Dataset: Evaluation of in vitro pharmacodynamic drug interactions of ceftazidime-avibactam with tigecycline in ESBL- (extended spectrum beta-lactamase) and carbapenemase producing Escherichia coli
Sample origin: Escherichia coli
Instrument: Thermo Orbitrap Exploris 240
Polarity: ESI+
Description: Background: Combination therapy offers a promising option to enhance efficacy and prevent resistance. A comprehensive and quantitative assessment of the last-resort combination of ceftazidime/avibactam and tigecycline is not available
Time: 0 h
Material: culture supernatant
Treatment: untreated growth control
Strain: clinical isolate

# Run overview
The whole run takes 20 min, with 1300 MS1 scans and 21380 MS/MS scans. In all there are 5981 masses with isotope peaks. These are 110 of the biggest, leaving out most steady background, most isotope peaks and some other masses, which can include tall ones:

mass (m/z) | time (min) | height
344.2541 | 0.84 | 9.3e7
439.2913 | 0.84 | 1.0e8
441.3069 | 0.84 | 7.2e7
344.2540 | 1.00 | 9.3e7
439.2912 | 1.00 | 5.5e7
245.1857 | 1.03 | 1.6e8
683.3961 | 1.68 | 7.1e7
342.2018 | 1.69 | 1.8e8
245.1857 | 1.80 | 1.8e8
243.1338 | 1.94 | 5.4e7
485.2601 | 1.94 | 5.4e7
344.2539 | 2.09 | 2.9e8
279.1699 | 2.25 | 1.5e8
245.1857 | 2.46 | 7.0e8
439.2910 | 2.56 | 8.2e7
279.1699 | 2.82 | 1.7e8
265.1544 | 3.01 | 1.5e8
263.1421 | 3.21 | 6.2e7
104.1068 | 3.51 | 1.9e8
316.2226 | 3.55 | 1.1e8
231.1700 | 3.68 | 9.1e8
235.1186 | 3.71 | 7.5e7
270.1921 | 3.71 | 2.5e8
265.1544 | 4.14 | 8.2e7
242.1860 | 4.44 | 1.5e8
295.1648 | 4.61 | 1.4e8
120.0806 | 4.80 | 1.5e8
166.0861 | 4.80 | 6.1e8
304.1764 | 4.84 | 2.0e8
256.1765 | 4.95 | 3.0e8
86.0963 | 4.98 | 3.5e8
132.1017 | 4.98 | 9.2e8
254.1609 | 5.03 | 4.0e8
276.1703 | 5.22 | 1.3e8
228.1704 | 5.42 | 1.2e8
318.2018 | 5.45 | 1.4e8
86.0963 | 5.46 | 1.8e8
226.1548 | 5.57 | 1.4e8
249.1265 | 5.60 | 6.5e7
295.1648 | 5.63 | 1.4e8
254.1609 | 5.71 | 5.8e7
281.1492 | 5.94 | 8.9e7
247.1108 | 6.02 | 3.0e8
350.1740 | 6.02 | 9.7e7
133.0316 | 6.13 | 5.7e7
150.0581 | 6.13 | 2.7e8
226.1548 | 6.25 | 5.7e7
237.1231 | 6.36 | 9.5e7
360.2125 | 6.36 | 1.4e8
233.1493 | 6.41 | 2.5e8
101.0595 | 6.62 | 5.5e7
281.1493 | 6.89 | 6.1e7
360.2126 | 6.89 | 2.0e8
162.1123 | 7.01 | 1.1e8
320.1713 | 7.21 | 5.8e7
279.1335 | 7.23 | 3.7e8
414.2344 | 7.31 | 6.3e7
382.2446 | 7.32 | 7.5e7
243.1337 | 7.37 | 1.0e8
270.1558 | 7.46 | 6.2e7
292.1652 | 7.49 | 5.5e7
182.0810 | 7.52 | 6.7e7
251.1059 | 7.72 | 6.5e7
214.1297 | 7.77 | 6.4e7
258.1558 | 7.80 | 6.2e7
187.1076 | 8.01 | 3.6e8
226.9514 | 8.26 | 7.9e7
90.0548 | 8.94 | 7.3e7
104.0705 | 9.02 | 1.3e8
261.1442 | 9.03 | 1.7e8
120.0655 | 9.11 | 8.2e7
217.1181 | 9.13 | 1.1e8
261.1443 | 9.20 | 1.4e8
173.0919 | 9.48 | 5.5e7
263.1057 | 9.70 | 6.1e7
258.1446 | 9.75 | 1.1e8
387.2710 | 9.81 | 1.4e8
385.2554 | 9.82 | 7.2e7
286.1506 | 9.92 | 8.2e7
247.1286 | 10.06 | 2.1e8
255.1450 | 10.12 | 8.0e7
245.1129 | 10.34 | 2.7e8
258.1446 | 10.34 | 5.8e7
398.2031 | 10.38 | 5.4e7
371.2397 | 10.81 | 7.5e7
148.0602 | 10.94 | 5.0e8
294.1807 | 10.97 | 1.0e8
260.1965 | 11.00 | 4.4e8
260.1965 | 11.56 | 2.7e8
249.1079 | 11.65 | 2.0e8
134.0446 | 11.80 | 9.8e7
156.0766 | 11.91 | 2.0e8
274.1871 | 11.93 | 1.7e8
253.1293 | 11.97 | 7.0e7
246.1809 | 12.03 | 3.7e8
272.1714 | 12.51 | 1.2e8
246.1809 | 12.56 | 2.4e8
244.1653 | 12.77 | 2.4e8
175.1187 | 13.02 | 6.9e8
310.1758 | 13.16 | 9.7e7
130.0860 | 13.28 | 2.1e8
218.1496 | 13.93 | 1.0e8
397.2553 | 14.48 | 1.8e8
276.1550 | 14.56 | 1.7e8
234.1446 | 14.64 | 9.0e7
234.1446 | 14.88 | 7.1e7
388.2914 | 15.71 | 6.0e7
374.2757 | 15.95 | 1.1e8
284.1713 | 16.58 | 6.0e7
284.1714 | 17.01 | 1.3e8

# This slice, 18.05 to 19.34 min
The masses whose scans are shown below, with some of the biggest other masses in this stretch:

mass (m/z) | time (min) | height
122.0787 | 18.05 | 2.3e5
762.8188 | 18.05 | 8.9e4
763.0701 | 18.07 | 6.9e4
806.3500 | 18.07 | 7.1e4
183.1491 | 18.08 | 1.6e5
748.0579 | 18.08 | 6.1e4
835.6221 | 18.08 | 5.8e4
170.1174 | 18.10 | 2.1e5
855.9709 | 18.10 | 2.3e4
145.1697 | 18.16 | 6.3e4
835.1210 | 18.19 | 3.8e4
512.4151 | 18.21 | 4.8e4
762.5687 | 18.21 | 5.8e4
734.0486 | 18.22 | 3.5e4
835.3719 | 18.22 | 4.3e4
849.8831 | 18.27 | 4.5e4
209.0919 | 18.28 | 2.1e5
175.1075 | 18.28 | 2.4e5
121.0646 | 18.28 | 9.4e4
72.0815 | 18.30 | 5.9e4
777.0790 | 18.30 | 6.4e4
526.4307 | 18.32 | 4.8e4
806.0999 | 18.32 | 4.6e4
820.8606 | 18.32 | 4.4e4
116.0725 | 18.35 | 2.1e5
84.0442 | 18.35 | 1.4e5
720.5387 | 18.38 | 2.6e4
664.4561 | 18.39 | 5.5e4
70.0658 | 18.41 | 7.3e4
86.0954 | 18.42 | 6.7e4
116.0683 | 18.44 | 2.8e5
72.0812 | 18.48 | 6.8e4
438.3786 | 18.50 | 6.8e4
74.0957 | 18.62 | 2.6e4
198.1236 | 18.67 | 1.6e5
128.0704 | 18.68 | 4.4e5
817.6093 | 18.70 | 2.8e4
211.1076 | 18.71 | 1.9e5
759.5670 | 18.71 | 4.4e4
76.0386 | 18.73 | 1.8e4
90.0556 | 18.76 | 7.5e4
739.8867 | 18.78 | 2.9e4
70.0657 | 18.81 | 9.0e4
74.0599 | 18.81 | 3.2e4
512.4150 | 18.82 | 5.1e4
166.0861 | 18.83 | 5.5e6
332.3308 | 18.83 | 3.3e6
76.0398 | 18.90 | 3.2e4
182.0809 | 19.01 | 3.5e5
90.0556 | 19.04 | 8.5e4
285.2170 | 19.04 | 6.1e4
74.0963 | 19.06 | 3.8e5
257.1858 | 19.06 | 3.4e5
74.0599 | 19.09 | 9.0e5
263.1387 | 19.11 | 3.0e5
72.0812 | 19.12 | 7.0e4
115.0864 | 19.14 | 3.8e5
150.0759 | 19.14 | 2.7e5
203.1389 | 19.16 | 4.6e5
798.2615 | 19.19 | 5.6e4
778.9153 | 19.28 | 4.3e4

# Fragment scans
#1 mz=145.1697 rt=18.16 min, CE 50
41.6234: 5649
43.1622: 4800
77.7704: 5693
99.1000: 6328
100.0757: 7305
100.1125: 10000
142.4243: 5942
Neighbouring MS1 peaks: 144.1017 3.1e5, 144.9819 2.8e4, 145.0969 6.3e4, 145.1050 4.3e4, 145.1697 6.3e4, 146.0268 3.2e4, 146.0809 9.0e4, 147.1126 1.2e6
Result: Likely formula C8H20N2 ([M+H]+, ion C8H21N2+). Much of the strong signal is not assigned to this ion. The spectrum may be mixed.

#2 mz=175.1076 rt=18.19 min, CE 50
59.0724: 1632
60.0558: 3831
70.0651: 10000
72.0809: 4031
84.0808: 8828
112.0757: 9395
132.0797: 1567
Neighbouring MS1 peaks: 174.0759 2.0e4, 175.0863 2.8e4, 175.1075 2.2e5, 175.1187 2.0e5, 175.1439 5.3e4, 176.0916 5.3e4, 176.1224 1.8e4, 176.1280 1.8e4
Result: Ion formula C7H15N2O3+; adduct and structure open. Class: Carboxylic acids and derivatives.
Structure candidates for C7H14N2O3 [M+H]+, most likely first:
- N-epsilon-Formyl-L-lysine, NC(CCCCNC=O)C(=O)O (0.20)
- other (0.80)
Peak assignments:
- 70.0651: C4H8N+
- 72.0809: C4H10N+
- 84.0808: C5H10N+ (C2H5NO3 lost)
- 112.0757: C6H10NO+ (CH5NO2 lost)

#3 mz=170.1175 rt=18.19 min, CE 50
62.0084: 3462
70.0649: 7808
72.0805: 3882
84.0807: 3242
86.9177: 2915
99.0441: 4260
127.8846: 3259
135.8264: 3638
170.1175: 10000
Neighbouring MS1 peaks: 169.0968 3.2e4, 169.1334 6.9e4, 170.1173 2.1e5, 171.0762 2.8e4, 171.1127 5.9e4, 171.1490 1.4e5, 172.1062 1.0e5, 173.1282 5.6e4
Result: Ion formula C9H16NO2+; adduct and structure open.
Peak assignments:
- 70.0649: C4H8N+
- 72.0805: C4H10N+ (C5H6O2 lost)
- 84.0807: C5H10N+ (C4H6O2 lost)
- 99.0441: C5H7O2+ (C4H9N lost)
- 170.1175: C9H16NO2+ precursor

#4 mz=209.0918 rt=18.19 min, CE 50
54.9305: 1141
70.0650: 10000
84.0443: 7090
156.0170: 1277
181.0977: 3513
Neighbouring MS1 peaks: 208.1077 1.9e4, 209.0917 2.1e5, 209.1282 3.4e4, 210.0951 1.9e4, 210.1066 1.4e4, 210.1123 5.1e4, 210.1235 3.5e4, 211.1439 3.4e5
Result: Ion formula C10H13N2O3+; adduct and structure open. Class: Carboxylic acids and derivatives.
Structure candidates for C10H14N2O4 [M+H-H2O]+, most likely first:
- PyroGlu-Pro, O=C1CCC(C(=O)N2CCCC2C(=O)O)N1 (0.15)
- other (0.85)
Peak assignments:
- 70.0650: C4H8N+
- 84.0443: C4H6NO+
- 181.0977: C9H13N2O2+ (CO lost)

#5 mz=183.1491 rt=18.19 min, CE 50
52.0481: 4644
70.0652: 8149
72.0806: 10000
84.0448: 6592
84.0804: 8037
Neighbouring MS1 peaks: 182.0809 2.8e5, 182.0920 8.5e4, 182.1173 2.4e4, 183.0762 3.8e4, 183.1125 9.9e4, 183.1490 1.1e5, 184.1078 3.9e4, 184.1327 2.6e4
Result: Likely formula C10H18N2O ([M+H]+, ion C10H19N2O+). Class: Carboxylic acids and derivatives.
Structure candidates for C10H18N2O [M+H]+, most likely first:
- CC(C)C(N)C(=O)N1CCC2CC21 (0.15)
- other (0.85)
Peak assignments:
- 70.0652: C4H8N+
- 72.0806: C4H10N+
- 84.0448: C4H6NO+ (C6H13N lost)
- 84.0804: C5H10N+ (C5H9NO lost)

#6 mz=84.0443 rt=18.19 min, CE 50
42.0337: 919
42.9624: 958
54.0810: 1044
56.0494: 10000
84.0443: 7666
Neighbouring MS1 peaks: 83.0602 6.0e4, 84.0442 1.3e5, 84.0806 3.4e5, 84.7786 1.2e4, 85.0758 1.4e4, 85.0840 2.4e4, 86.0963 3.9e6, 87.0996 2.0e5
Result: Ion formula C4H6NO+; adduct and structure open. May be an in-source fragment.
Peak assignments:
- 42.0337: C2H4N+ (C2H2O lost)
- 56.0494: C3H6N+ (CO lost)
- 84.0443: C4H6NO+ precursor

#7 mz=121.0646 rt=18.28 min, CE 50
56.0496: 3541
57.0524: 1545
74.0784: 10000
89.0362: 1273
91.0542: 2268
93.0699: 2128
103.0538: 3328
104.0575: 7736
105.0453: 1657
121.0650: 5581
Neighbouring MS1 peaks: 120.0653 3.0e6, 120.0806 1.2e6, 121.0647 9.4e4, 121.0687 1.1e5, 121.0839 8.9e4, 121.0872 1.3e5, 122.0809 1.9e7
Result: Ion formula C8H9O+; adduct and structure open. The spectrum may be mixed.

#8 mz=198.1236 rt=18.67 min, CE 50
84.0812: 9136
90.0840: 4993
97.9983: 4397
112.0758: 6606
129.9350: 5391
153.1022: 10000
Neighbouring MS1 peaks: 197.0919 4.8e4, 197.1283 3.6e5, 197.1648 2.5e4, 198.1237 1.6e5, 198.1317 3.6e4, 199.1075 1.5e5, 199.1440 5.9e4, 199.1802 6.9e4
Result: Ion formula C9H16N3O2+; adduct and structure open.
Peak assignments:
- 84.0812: C5H10N+
- 112.0758: C6H10NO+ (C3H6N2O lost)
- 153.1022: C8H13N2O+ (CH3NO lost)

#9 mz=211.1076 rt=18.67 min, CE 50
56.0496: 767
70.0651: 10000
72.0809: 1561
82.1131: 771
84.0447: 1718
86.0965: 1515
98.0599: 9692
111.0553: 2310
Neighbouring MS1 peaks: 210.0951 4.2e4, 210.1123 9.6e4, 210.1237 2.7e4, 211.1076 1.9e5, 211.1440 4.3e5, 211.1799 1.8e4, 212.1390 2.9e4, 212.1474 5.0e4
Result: Ion formula C10H15N2O3+; adduct and structure open.
Structure candidates for C10H14N2O3 [M+H]+, most likely first:
- Cyclic-Pro-hyp, O=C1C2CC(O)CN2C(=O)C2CCCN12 (0.10)
- other (0.90)
Peak assignments:
- 56.0496: C3H6N+
- 70.0651: C4H8N+
- 72.0809: C4H10N+
- 84.0447: C4H6NO+
- 86.0965: C5H12N+
- 98.0599: C5H8NO+
- 111.0553: C5H7N2O+

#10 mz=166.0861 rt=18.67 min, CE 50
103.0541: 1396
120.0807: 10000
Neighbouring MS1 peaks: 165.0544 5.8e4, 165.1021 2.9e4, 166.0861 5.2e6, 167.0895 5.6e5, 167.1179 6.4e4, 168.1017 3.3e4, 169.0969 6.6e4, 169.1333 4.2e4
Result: Level 2: Phenylalanine | C9H11NO2 | [M+H]+ | c1(CC(N)C(=O)O)ccccc1.
Peak assignments:
- 103.0541: C8H7+ (CH5NO2 lost)
- 120.0807: C8H10N+ (CH2O2 lost)

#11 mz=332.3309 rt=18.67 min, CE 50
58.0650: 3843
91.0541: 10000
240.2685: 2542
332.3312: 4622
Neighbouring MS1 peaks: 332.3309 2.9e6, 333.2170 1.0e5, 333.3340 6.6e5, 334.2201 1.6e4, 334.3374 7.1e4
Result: Ion formula C23H42N+; adduct and structure open. Class: Benzene and substituted derivatives.
Peak assignments:
- 58.0650: C3H8N+
- 91.0541: C7H7+
- 240.2685: C16H34N+ (C7H8 lost)
- 332.3312: C23H42N+ precursor

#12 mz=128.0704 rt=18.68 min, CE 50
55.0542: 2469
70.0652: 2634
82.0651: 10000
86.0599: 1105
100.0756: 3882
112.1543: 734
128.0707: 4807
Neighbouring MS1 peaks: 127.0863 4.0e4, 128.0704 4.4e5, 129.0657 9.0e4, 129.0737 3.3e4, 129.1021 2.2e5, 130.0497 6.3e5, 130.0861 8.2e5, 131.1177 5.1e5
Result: Ion formula C6H10NO2+; adduct and structure open.
Peak assignments:
- 55.0542: C4H7+ (C2H3NO2 lost)
- 70.0652: C4H8N+ (C2H2O2 lost)
- 82.0651: C5H8N+ (CH2O2 lost)
- 86.0599: C4H8NO+ (C2H2O lost)
- 100.0756: C5H10NO+ (CO lost)
- 128.0707: C6H10NO2+ precursor

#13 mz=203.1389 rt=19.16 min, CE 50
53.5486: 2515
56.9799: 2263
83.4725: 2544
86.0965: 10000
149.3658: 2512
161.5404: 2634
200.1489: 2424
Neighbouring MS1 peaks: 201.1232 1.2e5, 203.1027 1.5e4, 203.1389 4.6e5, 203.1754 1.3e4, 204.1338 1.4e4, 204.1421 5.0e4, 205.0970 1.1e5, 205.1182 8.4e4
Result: Ion formula C9H19N2O3+; adduct and structure open. Much of the strong signal is not assigned to this ion.

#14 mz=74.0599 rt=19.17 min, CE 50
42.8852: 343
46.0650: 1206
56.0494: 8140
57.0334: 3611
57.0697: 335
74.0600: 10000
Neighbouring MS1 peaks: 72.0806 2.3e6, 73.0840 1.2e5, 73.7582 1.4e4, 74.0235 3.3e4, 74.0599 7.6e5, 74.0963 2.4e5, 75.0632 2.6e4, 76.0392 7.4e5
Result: Likely formula C3H7NO ([M+H]+, ion C3H8NO+).
Structure candidates for C3H7NO [M+H]+, most likely first:
- Aminoacetone, CC(=O)CN (0.39)
- Propanamide, CCC(N)=O (0.09)
- 2-aminoprop-2-en-1-ol, C=C(N)CO (0.03)
- other (0.49)
Peak assignments:
- 46.0650: C2H8N+ (CO lost)
- 56.0494: C3H6N+ (H2O lost)
- 57.0334: C3H5O+ (NH3 lost)
- 74.0600: C3H8NO+ precursor

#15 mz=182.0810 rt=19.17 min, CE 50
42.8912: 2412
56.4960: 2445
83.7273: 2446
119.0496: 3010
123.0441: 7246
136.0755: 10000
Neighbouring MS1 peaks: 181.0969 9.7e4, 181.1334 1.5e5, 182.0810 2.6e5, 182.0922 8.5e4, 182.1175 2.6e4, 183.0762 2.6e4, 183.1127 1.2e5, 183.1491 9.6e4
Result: Tentatively Tyrosine, NC(Cc1ccc(O)cc1)C(=O)O or a related isomer (C9H11NO3, [M+H]+).
Structure candidates for C9H11NO3 [M+H]+, most likely first:
- Tyrosine, NC(Cc1ccc(O)cc1)C(=O)O (0.43)
- o-Tyrosine, NC(Cc1ccccc1O)C(=O)O (0.07)
- Adrenalone, CNCC(=O)c1ccc(O)c(O)c1 (0.05)
- other (0.45)
Peak assignments:
- 119.0496: C8H7O+ (CH5NO2 lost)
- 123.0441: C7H7O2+ (C2H5NO lost)
- 136.0755: C8H10NO+ (CH2O2 lost)

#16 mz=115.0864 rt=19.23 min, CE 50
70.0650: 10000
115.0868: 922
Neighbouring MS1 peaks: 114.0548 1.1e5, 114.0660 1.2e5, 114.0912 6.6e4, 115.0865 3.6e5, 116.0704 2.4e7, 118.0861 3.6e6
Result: Ion formula C5H11N2O+; adduct and structure open.
Structure candidates, most likely first:
- 3-aminopiperidin-2-one, NC1CCCNC1=O as [M+H]+ (0.27)
- Ornithine, NCCCC(N)C(=O)O as [M+H-H2O]+ (0.27)
- prolinamide, NC(=O)C1CCCN1 as [M+H]+ (0.07)
- other (0.39)
Peak assignments:
- 70.0650: C4H8N+ (CH3NO lost)
- 115.0868: C5H11N2O+ precursor

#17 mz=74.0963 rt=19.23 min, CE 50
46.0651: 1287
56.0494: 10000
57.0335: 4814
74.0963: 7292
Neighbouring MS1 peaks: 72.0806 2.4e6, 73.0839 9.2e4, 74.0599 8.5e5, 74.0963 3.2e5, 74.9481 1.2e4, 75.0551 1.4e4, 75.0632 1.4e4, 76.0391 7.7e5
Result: Likely formula C4H11N ([M+H]+, ion C4H12N+). The spectrum may be mixed.

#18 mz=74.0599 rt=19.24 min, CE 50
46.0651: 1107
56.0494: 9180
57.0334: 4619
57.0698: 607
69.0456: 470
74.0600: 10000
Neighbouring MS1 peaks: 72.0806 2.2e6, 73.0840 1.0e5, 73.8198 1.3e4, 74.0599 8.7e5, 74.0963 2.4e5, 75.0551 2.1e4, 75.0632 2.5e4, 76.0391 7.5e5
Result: Likely formula C3H7NO ([M+H]+, ion C3H8NO+).
Structure candidates for C3H7NO [M+H]+, most likely first:
- Aminoacetone, CC(=O)CN (0.39)
- Propanamide, CCC(N)=O (0.09)
- 2-aminoprop-2-en-1-ol, C=C(N)CO (0.03)
- other (0.49)
Peak assignments:
- 46.0651: C2H8N+ (CO lost)
- 56.0494: C3H6N+ (H2O lost)
- 57.0334: C3H5O+ (NH3 lost)
- 74.0600: C3H8NO+ precursor

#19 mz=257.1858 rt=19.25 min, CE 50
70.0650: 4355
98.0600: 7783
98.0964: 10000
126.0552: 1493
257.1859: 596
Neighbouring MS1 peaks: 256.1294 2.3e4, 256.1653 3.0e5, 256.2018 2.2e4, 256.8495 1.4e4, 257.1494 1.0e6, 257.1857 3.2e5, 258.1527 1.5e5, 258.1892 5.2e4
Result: Ion formula probably C13H25N2O3+. The spectrum may be mixed.
Peak assignments:
- 70.0650: C4H8N+
- 98.0600: C5H8NO+
- 98.0964: C6H12N+
- 126.0552: C6H8NO2+
- 257.1859: C13H25N2O3+ precursor

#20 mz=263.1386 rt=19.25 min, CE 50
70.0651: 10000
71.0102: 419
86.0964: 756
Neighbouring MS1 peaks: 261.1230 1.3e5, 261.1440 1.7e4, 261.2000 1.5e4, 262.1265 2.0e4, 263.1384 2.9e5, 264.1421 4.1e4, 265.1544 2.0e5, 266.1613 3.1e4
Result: Ion formula probably C14H19N2O3+.
Structure candidates for C14H18N2O3 [M+H]+, most likely first:
- Prolylyphenylalanine, O=C(O)C(Cc1ccccc1)NC(=O)C1CCCN1 (0.29)
- other (0.71)
Peak assignments:
- 70.0651: C4H8N+
- 86.0964: C5H12N+

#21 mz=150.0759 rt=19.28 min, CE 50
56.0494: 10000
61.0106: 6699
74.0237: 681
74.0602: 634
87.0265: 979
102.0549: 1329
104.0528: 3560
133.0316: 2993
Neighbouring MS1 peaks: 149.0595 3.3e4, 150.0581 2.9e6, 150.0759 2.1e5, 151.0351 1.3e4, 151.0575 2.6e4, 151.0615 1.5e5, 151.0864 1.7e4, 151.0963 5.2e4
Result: Likely formula C5H11NO4 ([M+H]+, ion C5H12NO4+). Much of the strong signal is not assigned to this ion. The spectrum may be mixed.

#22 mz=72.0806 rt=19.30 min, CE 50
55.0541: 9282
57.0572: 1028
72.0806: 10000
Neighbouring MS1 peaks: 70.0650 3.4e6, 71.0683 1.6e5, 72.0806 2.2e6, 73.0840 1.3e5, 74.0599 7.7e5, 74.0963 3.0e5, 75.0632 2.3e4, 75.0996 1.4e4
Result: Ion formula C4H10N+; adduct and structure open. May be an in-source fragment.
Peak assignments:
- 55.0541: C4H7+ (NH3 lost)
- 72.0806: C4H10N+ precursor

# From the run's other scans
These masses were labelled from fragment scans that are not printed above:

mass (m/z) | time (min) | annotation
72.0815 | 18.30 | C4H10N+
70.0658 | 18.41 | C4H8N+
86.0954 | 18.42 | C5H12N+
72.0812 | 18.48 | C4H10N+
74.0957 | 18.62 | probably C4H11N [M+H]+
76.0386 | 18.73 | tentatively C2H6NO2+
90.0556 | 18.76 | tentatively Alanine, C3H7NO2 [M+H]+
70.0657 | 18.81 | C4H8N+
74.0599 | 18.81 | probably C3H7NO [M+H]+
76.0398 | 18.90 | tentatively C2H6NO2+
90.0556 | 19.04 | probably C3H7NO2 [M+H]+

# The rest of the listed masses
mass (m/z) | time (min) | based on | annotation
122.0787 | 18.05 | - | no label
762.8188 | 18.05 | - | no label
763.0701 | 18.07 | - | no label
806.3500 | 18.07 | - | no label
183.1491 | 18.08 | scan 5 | probably C10H18N2O [M+H]+
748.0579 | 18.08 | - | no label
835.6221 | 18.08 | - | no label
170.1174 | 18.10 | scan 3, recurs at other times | C9H16NO2+ (perhaps background, or a peak's tail)
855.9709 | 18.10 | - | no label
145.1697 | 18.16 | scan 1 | probably C8H20N2 [M+H]+ (the spectrum may be mixed)
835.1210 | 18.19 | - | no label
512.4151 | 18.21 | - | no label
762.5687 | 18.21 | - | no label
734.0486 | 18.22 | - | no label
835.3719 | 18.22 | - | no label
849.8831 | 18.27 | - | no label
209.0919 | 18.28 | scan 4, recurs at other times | C10H13N2O3+ (perhaps background, or a peak's tail)
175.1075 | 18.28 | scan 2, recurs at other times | C7H15N2O3+ (perhaps background, or a peak's tail)
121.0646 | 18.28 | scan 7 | probably C8H9O+ (the spectrum may be mixed)
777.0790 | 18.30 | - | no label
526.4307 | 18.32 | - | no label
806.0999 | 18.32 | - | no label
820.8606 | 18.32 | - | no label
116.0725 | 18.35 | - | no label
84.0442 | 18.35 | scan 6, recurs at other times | C4H6NO+ (perhaps background, or a peak's tail)
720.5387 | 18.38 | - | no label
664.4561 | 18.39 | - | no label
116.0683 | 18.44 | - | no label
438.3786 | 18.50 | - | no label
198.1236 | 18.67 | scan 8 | C9H16N3O2+
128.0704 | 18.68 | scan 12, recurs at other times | C6H10NO2+ (perhaps background, or a peak's tail)
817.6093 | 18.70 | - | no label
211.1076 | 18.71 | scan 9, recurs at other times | C10H15N2O3+ (perhaps background, or a peak's tail)
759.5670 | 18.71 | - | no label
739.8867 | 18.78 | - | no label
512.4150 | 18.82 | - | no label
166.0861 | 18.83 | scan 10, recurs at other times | putatively Phenylalanine, C9H11NO2 [M+H]+ (perhaps background, or a peak's tail)
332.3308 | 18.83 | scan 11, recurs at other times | C23H42N+ (perhaps background, or a peak's tail)
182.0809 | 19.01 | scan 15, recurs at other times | tentatively Tyrosine or an isomer, C9H11NO3 [M+H]+ (perhaps background, or a peak's tail)
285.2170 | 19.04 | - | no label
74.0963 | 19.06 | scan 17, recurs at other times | probably C4H11N [M+H]+ (the spectrum may be mixed) (perhaps background, or a peak's tail)
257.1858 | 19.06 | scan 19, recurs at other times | tentatively C13H25N2O3+ (the spectrum may be mixed) (perhaps background, or a peak's tail)
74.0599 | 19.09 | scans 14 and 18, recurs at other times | probably C3H7NO [M+H]+ (perhaps background, or a peak's tail)
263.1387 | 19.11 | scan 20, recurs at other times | tentatively C14H19N2O3+ (perhaps background, or a peak's tail)
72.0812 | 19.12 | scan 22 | C4H10N+
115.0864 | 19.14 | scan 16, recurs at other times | C5H11N2O+ (perhaps background, or a peak's tail)
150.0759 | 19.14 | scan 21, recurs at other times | probably C5H11NO4 [M+H]+ (the spectrum may be mixed) (perhaps background, or a peak's tail)
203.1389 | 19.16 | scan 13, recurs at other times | probably C9H19N2O3+ (the spectrum may be mixed) (perhaps background, or a peak's tail)
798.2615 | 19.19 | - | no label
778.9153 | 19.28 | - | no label